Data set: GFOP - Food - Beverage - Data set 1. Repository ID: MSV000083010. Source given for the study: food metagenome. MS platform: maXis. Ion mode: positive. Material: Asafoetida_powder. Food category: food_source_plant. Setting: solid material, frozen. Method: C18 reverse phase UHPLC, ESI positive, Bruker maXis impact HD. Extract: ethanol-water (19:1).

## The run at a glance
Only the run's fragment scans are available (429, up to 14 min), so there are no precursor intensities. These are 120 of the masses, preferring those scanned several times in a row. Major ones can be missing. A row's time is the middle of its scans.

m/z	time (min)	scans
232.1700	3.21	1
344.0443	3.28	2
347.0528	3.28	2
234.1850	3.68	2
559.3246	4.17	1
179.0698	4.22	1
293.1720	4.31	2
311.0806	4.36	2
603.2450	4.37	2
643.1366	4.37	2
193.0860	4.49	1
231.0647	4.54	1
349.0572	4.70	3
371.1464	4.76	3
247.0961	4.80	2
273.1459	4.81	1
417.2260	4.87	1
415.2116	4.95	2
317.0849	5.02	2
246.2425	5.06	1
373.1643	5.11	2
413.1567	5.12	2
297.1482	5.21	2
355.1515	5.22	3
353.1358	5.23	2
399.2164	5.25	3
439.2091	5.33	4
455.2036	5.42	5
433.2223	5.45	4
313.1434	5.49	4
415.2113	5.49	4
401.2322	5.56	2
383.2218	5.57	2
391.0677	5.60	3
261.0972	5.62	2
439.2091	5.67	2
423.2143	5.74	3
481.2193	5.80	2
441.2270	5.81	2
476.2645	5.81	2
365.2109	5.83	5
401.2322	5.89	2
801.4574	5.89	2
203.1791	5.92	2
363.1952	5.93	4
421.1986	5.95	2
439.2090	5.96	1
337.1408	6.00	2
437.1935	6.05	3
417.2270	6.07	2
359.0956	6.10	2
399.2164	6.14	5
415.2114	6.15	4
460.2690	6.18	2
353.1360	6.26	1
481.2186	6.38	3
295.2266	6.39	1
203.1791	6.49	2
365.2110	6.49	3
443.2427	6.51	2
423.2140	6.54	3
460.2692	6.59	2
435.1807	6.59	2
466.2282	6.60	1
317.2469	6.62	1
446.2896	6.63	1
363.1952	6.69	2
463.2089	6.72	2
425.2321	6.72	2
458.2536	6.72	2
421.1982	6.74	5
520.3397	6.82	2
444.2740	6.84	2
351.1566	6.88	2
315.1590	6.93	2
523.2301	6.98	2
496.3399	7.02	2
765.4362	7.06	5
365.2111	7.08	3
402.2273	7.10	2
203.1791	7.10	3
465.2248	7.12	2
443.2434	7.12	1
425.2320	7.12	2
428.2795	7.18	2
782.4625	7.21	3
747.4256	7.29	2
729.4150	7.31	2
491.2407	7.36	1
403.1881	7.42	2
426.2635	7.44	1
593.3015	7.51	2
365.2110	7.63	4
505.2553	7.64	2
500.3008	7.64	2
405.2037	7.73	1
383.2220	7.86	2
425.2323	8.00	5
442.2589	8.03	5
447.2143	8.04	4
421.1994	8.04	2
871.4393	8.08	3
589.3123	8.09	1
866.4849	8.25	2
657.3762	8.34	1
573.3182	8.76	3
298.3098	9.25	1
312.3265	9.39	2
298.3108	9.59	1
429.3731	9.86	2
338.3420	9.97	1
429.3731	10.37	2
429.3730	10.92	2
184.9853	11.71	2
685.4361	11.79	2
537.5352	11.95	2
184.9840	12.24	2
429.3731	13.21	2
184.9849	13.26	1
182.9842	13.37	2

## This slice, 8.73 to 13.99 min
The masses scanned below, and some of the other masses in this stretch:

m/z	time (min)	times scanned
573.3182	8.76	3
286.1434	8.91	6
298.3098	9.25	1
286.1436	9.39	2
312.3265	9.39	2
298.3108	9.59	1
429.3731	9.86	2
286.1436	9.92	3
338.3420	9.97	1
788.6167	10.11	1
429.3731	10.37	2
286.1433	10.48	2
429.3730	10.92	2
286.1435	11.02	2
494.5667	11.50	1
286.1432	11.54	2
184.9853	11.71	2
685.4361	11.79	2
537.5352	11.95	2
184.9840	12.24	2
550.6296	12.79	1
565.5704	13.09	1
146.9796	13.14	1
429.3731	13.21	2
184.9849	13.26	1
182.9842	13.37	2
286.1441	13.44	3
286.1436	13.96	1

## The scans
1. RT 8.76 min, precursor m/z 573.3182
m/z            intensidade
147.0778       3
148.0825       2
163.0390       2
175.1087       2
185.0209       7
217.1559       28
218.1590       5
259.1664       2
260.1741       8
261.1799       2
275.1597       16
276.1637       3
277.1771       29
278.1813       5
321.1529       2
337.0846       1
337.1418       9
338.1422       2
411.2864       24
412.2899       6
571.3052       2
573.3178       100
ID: Ion formula probably C34H46NaO6+. Confidence 0.67.
Fragment ions: 147.0778 C8H12NaO+; 175.1087 C10H16NaO+; 185.0209 C9H6NaO3+; 217.1559 C13H22NaO+; 259.1664 C15H24NaO2+; 277.1771 C15H26NaO3+; 337.1418 C21H21O4+; 411.2864 C25H40NaO3+; 573.3178 C34H46NaO6+ precursor

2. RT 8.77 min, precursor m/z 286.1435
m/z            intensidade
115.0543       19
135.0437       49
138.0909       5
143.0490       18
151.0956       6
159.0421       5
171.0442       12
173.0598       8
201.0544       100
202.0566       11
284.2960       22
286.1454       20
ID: C17H19NO3, seen as [M+H]+. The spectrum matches Piperine, O=C(C=CC=Cc1ccc2c(c1)OCO2)N1CCCCC1 (MSI level 2). Class: Alkaloids and derivatives.
Fragment ions: 115.0543 C9H7+; 135.0437 C8H7O2+; 143.0490 C10H7O+; 171.0442 C11H7O2+; 173.0598 C11H9O2+ (*C=CC=Cc1ccc2c(c1)OCO2); 201.0544 C12H9O3+ (*C(=O)C=CC=Cc1ccc2c(c1)OCO2); 286.1454 C17H20NO3+ precursor

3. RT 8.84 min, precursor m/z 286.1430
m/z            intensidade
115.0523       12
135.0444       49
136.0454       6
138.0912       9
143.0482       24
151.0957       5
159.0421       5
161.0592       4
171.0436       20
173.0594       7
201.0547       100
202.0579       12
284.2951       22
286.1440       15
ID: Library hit: Piperine; C17H19NO3; [M+H]+; O=C(C=CC=Cc1ccc2c(c1)OCO2)N1CCCCC1. Belongs to Alkaloids and derivatives.
Fragment ions: 135.0444 C8H7O2+; 143.0482 C10H7O+; 171.0436 C11H7O2+; 173.0594 C11H9O2+ (*C=CC=Cc1ccc2c(c1)OCO2); 201.0547 C12H9O3+ (*C(=O)C=CC=Cc1ccc2c(c1)OCO2); 286.1440 C17H20NO3+ precursor

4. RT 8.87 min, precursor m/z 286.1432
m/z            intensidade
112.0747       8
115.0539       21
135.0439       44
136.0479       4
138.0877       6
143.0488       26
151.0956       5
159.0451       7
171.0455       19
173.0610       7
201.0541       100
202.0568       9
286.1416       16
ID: Putatively Piperine (C17H19NO3, [M+H]+): C(=CC=CC(=O)N1CCCCC1)c1ccc2c(c1)OCO2. Compound class: Alkaloids and derivatives.
Fragment ions: 112.0747 C6H10NO+ (*C(=O)N1CCCCC1); 115.0539 C9H7+; 135.0439 C8H7O2+; 143.0488 C10H7O+; 201.0541 C12H9O3+ (*C(=O)C=CC=Cc1ccc2c(c1)OCO2); 286.1416 C17H20NO3+ precursor

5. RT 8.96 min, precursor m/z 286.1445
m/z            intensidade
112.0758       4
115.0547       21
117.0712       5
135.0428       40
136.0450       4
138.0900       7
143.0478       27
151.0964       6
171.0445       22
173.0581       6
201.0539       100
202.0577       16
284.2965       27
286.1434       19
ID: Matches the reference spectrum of Piperine. Formula C17H19NO3, ion [M+H]+, structure C1CCN(C(=O)C=CC=Cc2ccc3c(c2)OCO3)CC1. Class: Alkaloids and derivatives.
Fragment ions: 112.0758 C6H10NO+ (*C(=O)N1CCCCC1); 115.0547 C9H7+; 135.0428 C8H7O2+; 171.0445 C11H7O2+; 201.0539 C12H9O3+ (*C(=O)C=CC=Cc1ccc2c(c1)OCO2); 286.1434 C17H20NO3+ precursor

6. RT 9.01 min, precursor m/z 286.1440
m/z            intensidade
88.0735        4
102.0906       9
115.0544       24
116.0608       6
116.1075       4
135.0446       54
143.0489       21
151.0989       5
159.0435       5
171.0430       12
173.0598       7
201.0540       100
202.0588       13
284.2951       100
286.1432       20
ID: Composition C17H20NO3+; not identified further. Confidence 1.00. Likely class: Benzodioxoles.
Fragment ions: 102.0906 C5H12NO+; 115.0544 C9H7+; 135.0446 C8H7O2+; 143.0489 C10H7O+; 159.0435 C10H7O2+; 171.0430 C11H7O2+; 173.0598 C11H9O2+; 201.0540 C12H9O3+; 286.1432 C17H20NO3+ precursor

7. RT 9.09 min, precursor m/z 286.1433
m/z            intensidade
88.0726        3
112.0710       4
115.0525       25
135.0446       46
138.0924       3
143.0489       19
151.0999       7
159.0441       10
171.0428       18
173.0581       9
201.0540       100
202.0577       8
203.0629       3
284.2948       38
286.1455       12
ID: [M+H]+, C17H19NO3, O=C(C=CC=Cc1ccc2c(c1)OCO2)N1CCCCC1, Piperine [level 2]. (Alkaloids and derivatives).
Fragment ions: 135.0446 C8H7O2+; 143.0489 C10H7O+; 159.0441 C10H7O2+; 171.0428 C11H7O2+; 201.0540 C12H9O3+ (*C(=O)C=CC=Cc1ccc2c(c1)OCO2); 286.1455 C17H20NO3+ precursor

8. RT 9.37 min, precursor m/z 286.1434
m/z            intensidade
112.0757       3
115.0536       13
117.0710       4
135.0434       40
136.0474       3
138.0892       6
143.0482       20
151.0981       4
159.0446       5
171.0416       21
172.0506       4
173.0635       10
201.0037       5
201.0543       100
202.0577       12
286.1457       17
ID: Level 2: Piperine | C17H19NO3 | [M+H]+ | c12cc(C=CC=CC(=O)N3CCCCC3)ccc1OCO2. (Alkaloids and derivatives).
Fragment ions: 112.0757 C6H10NO+ (*C(=O)N1CCCCC1); 115.0536 C9H7+; 135.0434 C8H7O2+; 143.0482 C10H7O+; 159.0446 C10H7O2+; 201.0543 C12H9O3+ (*C(=O)C=CC=Cc1ccc2c(c1)OCO2); 286.1457 C17H20NO3+ precursor

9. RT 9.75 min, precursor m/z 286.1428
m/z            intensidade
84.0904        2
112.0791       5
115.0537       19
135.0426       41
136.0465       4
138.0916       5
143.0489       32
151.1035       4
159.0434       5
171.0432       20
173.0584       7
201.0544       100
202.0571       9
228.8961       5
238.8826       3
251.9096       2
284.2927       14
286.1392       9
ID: [M+H]+, C17H19NO3, c1cc2c(cc1C=CC=CC(=O)N1CCCCC1)OCO2, Piperine [level 2]. Class: Alkaloids and derivatives.
Fragment ions: 115.0537 C9H7+; 143.0489 C10H7O+; 159.0434 C10H7O2+; 171.0432 C11H7O2+; 173.0584 C11H9O2+ (*C=CC=Cc1ccc2c(c1)OCO2); 201.0544 C12H9O3+ (*C(=O)C=CC=Cc1ccc2c(c1)OCO2)

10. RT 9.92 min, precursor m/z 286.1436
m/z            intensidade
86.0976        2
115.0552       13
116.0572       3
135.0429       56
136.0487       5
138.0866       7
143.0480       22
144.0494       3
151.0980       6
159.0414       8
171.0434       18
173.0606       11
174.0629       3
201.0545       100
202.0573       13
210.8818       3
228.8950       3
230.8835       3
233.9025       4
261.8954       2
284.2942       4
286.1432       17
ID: Ion formula probably C17H20NO3+. This spectrum alone may not be enough to confirm it. Confidence 0.73.
Fragment ions: 135.0429 C8H7O2+; 143.0480 C10H7O+; 171.0434 C11H7O2+; 201.0545 C12H9O3+; 286.1432 C17H20NO3+ precursor

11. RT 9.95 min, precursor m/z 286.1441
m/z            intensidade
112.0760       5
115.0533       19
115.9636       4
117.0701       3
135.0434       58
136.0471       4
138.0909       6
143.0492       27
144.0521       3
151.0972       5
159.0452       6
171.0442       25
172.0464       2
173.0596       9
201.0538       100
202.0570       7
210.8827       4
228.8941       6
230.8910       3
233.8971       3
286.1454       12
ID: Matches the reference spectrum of Piperine. Formula C17H19NO3, ion [M+H]+, structure O=C(C=CC=Cc1ccc2c(c1)OCO2)N1CCCCC1. Class: Alkaloids and derivatives.
Fragment ions: 112.0760 C6H10NO+ (*C(=O)N1CCCCC1); 115.0533 C9H7+; 117.0701 C9H9+; 135.0434 C8H7O2+; 143.0492 C10H7O+; 171.0442 C11H7O2+; 173.0596 C11H9O2+ (*C=CC=Cc1ccc2c(c1)OCO2); 201.0538 C12H9O3+ (*C(=O)C=CC=Cc1ccc2c(c1)OCO2); 286.1454 C17H20NO3+ precursor

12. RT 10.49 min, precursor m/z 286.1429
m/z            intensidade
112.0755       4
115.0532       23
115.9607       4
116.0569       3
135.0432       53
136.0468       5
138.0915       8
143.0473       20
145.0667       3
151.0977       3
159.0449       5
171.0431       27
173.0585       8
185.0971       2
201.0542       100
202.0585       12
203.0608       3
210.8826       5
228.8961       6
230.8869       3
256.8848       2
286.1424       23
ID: [M+H]+, C17H19NO3, O=C(C=CC=Cc1ccc2c(c1)OCO2)N1CCCCC1, Piperine [level 2]. (Alkaloids and derivatives).
Fragment ions: 112.0755 C6H10NO+ (*C(=O)N1CCCCC1); 115.0532 C9H7+; 135.0432 C8H7O2+; 171.0431 C11H7O2+; 173.0585 C11H9O2+ (*C=CC=Cc1ccc2c(c1)OCO2); 201.0542 C12H9O3+ (*C(=O)C=CC=Cc1ccc2c(c1)OCO2); 286.1424 C17H20NO3+ precursor

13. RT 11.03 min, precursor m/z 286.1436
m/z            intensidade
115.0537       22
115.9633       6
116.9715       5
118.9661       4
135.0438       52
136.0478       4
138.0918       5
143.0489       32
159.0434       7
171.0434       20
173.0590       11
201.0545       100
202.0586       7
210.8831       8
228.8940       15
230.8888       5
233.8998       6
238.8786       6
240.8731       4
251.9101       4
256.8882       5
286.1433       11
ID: Composition C17H20NO3+; not identified further. Confidence 1.00. Likely class: Benzodioxoles.
Fragment ions: 115.0537 C9H7+; 135.0438 C8H7O2+; 138.0918 C8H12NO+; 143.0489 C10H7O+; 159.0434 C10H7O2+; 171.0434 C11H7O2+; 173.0590 C11H9O2+; 201.0545 C12H9O3+; 286.1433 C17H20NO3+ precursor

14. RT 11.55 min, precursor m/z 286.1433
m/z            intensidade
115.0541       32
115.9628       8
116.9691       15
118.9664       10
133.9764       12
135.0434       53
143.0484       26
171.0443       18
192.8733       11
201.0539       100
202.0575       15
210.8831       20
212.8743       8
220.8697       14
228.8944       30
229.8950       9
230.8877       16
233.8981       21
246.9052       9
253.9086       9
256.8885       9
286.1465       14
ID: Composition C17H20NO3+; not identified further. Confidence 1.00. Likely class: Benzodioxoles.
Fragment ions: 115.0541 C9H7+; 135.0434 C8H7O2+; 143.0484 C10H7O+; 171.0443 C11H7O2+; 201.0539 C12H9O3+

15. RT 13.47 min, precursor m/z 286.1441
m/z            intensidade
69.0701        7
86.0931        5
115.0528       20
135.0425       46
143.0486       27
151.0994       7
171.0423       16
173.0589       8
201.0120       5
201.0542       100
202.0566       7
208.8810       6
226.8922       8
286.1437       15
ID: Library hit: Piperine; C17H19NO3; [M+H]+; C(=CC=CC(=O)N1CCCCC1)c1ccc2c(c1)OCO2. (Alkaloids and derivatives).
Fragment ions: 69.0701 C5H9+; 143.0486 C10H7O+; 173.0589 C11H9O2+ (*C=CC=Cc1ccc2c(c1)OCO2); 201.0542 C12H9O3+ (*C(=O)C=CC=Cc1ccc2c(c1)OCO2); 286.1437 C17H20NO3+ precursor

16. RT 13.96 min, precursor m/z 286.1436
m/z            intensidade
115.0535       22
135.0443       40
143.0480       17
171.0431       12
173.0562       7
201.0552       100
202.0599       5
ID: Composition C17H20NO3+; not identified further.

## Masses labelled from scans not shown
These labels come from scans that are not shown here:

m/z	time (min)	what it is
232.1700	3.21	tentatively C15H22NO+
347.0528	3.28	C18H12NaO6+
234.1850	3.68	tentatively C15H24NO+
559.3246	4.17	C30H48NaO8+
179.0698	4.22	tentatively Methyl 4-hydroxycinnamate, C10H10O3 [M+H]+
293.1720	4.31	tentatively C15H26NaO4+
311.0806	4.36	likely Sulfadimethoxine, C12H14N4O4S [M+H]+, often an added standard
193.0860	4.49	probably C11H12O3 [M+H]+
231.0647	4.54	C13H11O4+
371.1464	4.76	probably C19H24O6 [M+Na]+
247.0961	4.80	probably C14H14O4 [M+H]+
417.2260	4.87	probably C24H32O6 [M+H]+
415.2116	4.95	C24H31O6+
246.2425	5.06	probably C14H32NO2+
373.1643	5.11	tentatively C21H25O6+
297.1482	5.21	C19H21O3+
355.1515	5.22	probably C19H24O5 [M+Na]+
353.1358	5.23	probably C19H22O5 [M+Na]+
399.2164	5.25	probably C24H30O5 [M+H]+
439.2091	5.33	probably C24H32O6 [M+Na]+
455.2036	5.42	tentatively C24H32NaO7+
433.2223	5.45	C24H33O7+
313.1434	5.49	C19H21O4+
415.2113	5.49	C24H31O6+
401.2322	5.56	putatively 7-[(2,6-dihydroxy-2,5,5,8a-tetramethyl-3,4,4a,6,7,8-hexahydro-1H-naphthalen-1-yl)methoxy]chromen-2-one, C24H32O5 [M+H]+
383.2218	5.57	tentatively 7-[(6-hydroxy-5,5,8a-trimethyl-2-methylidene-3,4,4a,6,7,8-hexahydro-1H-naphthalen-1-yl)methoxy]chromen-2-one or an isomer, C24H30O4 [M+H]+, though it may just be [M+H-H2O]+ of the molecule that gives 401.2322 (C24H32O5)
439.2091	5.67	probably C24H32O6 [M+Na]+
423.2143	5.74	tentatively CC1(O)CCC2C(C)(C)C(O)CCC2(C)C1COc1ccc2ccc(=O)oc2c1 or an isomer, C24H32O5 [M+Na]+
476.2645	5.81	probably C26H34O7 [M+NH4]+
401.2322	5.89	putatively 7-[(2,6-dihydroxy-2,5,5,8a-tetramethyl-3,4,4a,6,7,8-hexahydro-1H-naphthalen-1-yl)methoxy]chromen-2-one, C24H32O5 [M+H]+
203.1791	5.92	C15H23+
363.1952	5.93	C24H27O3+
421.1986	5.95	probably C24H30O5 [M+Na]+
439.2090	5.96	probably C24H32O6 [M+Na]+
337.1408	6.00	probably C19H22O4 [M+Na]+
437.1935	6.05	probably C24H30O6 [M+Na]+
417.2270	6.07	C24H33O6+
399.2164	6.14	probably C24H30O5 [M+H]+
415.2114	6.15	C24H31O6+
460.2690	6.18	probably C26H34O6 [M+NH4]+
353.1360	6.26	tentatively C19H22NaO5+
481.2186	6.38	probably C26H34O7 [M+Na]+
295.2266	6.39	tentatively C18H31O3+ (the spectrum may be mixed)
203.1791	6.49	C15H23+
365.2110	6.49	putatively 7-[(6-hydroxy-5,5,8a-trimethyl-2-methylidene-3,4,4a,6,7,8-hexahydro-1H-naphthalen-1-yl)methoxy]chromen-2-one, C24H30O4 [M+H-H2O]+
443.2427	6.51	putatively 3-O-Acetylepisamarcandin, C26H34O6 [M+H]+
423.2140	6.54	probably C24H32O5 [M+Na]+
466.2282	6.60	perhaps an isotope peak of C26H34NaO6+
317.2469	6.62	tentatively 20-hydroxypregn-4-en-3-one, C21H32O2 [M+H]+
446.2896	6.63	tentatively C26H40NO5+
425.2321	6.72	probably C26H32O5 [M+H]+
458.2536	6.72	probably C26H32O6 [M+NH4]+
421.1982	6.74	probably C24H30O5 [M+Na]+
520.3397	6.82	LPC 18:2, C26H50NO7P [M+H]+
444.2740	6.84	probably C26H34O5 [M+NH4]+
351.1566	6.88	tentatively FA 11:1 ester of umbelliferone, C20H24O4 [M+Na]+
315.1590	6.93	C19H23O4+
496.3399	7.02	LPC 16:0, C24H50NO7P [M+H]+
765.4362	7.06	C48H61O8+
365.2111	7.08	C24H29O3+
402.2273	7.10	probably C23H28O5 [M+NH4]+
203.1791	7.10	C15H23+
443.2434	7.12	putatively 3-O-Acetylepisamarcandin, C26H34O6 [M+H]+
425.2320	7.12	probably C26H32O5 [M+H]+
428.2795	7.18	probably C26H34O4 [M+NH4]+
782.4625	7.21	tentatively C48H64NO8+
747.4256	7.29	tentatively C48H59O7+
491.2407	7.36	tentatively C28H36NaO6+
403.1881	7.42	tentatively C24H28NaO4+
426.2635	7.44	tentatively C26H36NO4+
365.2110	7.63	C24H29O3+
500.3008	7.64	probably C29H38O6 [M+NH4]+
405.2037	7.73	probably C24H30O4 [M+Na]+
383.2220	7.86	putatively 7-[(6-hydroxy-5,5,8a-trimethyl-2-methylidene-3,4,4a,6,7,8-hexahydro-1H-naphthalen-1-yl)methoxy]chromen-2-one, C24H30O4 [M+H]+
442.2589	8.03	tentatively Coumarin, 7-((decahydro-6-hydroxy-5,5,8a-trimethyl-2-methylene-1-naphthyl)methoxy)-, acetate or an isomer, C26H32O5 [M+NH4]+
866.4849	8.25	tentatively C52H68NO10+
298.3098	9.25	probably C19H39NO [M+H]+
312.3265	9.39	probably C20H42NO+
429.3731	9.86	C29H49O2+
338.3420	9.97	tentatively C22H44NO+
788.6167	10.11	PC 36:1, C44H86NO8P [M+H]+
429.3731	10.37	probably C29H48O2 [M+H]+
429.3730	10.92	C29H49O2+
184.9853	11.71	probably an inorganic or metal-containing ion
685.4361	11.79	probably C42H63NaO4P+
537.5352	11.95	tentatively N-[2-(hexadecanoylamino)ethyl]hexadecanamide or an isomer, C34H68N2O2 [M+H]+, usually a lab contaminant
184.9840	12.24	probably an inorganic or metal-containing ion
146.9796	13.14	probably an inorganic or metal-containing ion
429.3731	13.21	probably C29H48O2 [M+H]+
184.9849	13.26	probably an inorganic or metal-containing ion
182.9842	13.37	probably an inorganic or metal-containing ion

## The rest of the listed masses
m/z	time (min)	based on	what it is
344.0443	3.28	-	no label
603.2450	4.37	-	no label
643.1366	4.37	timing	probably [2M+Na]+ of the molecule that gives 311.0806 (likely Sulfadimethoxine), often an added standard
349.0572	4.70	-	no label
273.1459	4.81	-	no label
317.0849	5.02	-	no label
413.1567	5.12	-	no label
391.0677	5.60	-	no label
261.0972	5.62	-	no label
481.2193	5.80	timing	probably [M+Na]+ of the molecule that gives 476.2645 (C26H34O7)
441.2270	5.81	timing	probably [M+H-H2O]+ of the molecule that gives 476.2645 (C26H34O7)
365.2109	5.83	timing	probably [M+H-2H2O]+ of the molecule that gives 401.2322 (C24H32O5)
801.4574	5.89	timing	probably [2M+H]+ of the molecule that gives 401.2322 (C24H32O5)
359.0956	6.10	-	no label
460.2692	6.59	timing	probably [M+NH4]+ of the molecule that gives 443.2427 (putatively 3-O-Acetylepisamarcandin)
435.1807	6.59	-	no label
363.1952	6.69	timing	probably [M+H-2H2O]+ of the molecule that gives 421.1982 (C24H30O5)
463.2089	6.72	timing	probably [M+Na]+ of the molecule that gives 458.2536 (C26H32O6)
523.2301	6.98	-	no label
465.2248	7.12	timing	probably [M+Na]+ of the molecule that gives 443.2434 (putatively 3-O-Acetylepisamarcandin)
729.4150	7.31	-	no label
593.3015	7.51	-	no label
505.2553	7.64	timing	probably [M+Na]+ of the molecule that gives 500.3008 (C29H38O6)
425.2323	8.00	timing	probably [M+H]+ of the molecule that gives 442.2589 (C26H32O5)
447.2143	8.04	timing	probably [M+Na]+ of the molecule that gives 442.2589 (C26H32O5)
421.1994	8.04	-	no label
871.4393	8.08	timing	probably [2M+Na]+ of the molecule that gives 442.2589 (C26H32O5)
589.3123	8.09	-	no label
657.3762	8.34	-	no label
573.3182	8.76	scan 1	tentatively C34H46NaO6+
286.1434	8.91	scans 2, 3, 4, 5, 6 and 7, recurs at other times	putatively Piperine, C17H19NO3 [M+H]+ (perhaps background, or a peak's tail)
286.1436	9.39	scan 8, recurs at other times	putatively Piperine, C17H19NO3 [M+H]+ (perhaps background, or a peak's tail)
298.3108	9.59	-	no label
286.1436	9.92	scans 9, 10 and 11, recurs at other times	putatively Piperine, C17H19NO3 [M+H]+ (perhaps background, or a peak's tail)
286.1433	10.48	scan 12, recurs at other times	putatively Piperine, C17H19NO3 [M+H]+ (perhaps background, or a peak's tail)
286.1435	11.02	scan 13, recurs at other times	C17H20NO3+ (perhaps background, or a peak's tail)
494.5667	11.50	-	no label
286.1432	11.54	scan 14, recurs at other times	C17H20NO3+ (perhaps background, or a peak's tail)
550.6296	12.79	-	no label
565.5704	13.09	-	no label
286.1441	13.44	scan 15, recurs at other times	putatively Piperine, C17H19NO3 [M+H]+ (perhaps background, or a peak's tail)
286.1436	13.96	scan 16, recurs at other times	probably C17H20NO3+ (perhaps background, or a peak's tail)

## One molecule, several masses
- At 4.36 min, 2 masses probably come from one molecule, likely Sulfadimethoxine (C12H14N4O4S), often an added standard: 311.0806 [M+H]+ and 643.1366 [2M+Na]+.
- At 5.81 min, 3 masses probably come from one molecule, C26H34O7: 476.2645 [M+NH4]+, 481.2193 [M+Na]+ and 441.2270 [M+H-H2O]+.
- At 5.89 min, 3 masses probably come from one molecule, putatively 7-[(2,6-dihydroxy-2,5,5,8a-tetramethyl-3,4,4a,6,7,8-hexahydro-1H-naphthalen-1-yl)methoxy]chromen-2-one (C24H32O5): 401.2322 [M+H]+, 365.2109 [M+H-2H2O]+ and 801.4574 [2M+H]+.
- At 6.51 min, 2 masses probably come from one molecule, putatively 3-O-Acetylepisamarcandin (C26H34O6): 443.2427 [M+H]+ and 460.2692 [M+NH4]+.
- At 6.72 min, 2 masses probably come from one molecule, C26H32O6: 458.2536 [M+NH4]+ and 463.2089 [M+Na]+.
- At 6.74 min, 2 masses probably come from one molecule, C24H30O5: 421.1982 [M+Na]+ and 363.1952 [M+H-2H2O]+.
- At 7.12 min, 2 masses probably come from one molecule, putatively 3-O-Acetylepisamarcandin (C26H34O6): 443.2434 [M+H]+ and 465.2248 [M+Na]+.
- At 7.64 min, 2 masses probably come from one molecule, C29H38O6: 500.3008 [M+NH4]+ and 505.2553 [M+Na]+.
- At 8.03 min, 4 masses probably come from one molecule, tentatively Coumarin, 7-((decahydro-6-hydroxy-5,5,8a-trimethyl-2-methylene-1-naphthyl)methoxy)-, acetate or an isomer (C26H32O5): 442.2589 [M+NH4]+, 425.2323 [M+H]+, 447.2143 [M+Na]+ and 871.4393 [2M+Na]+.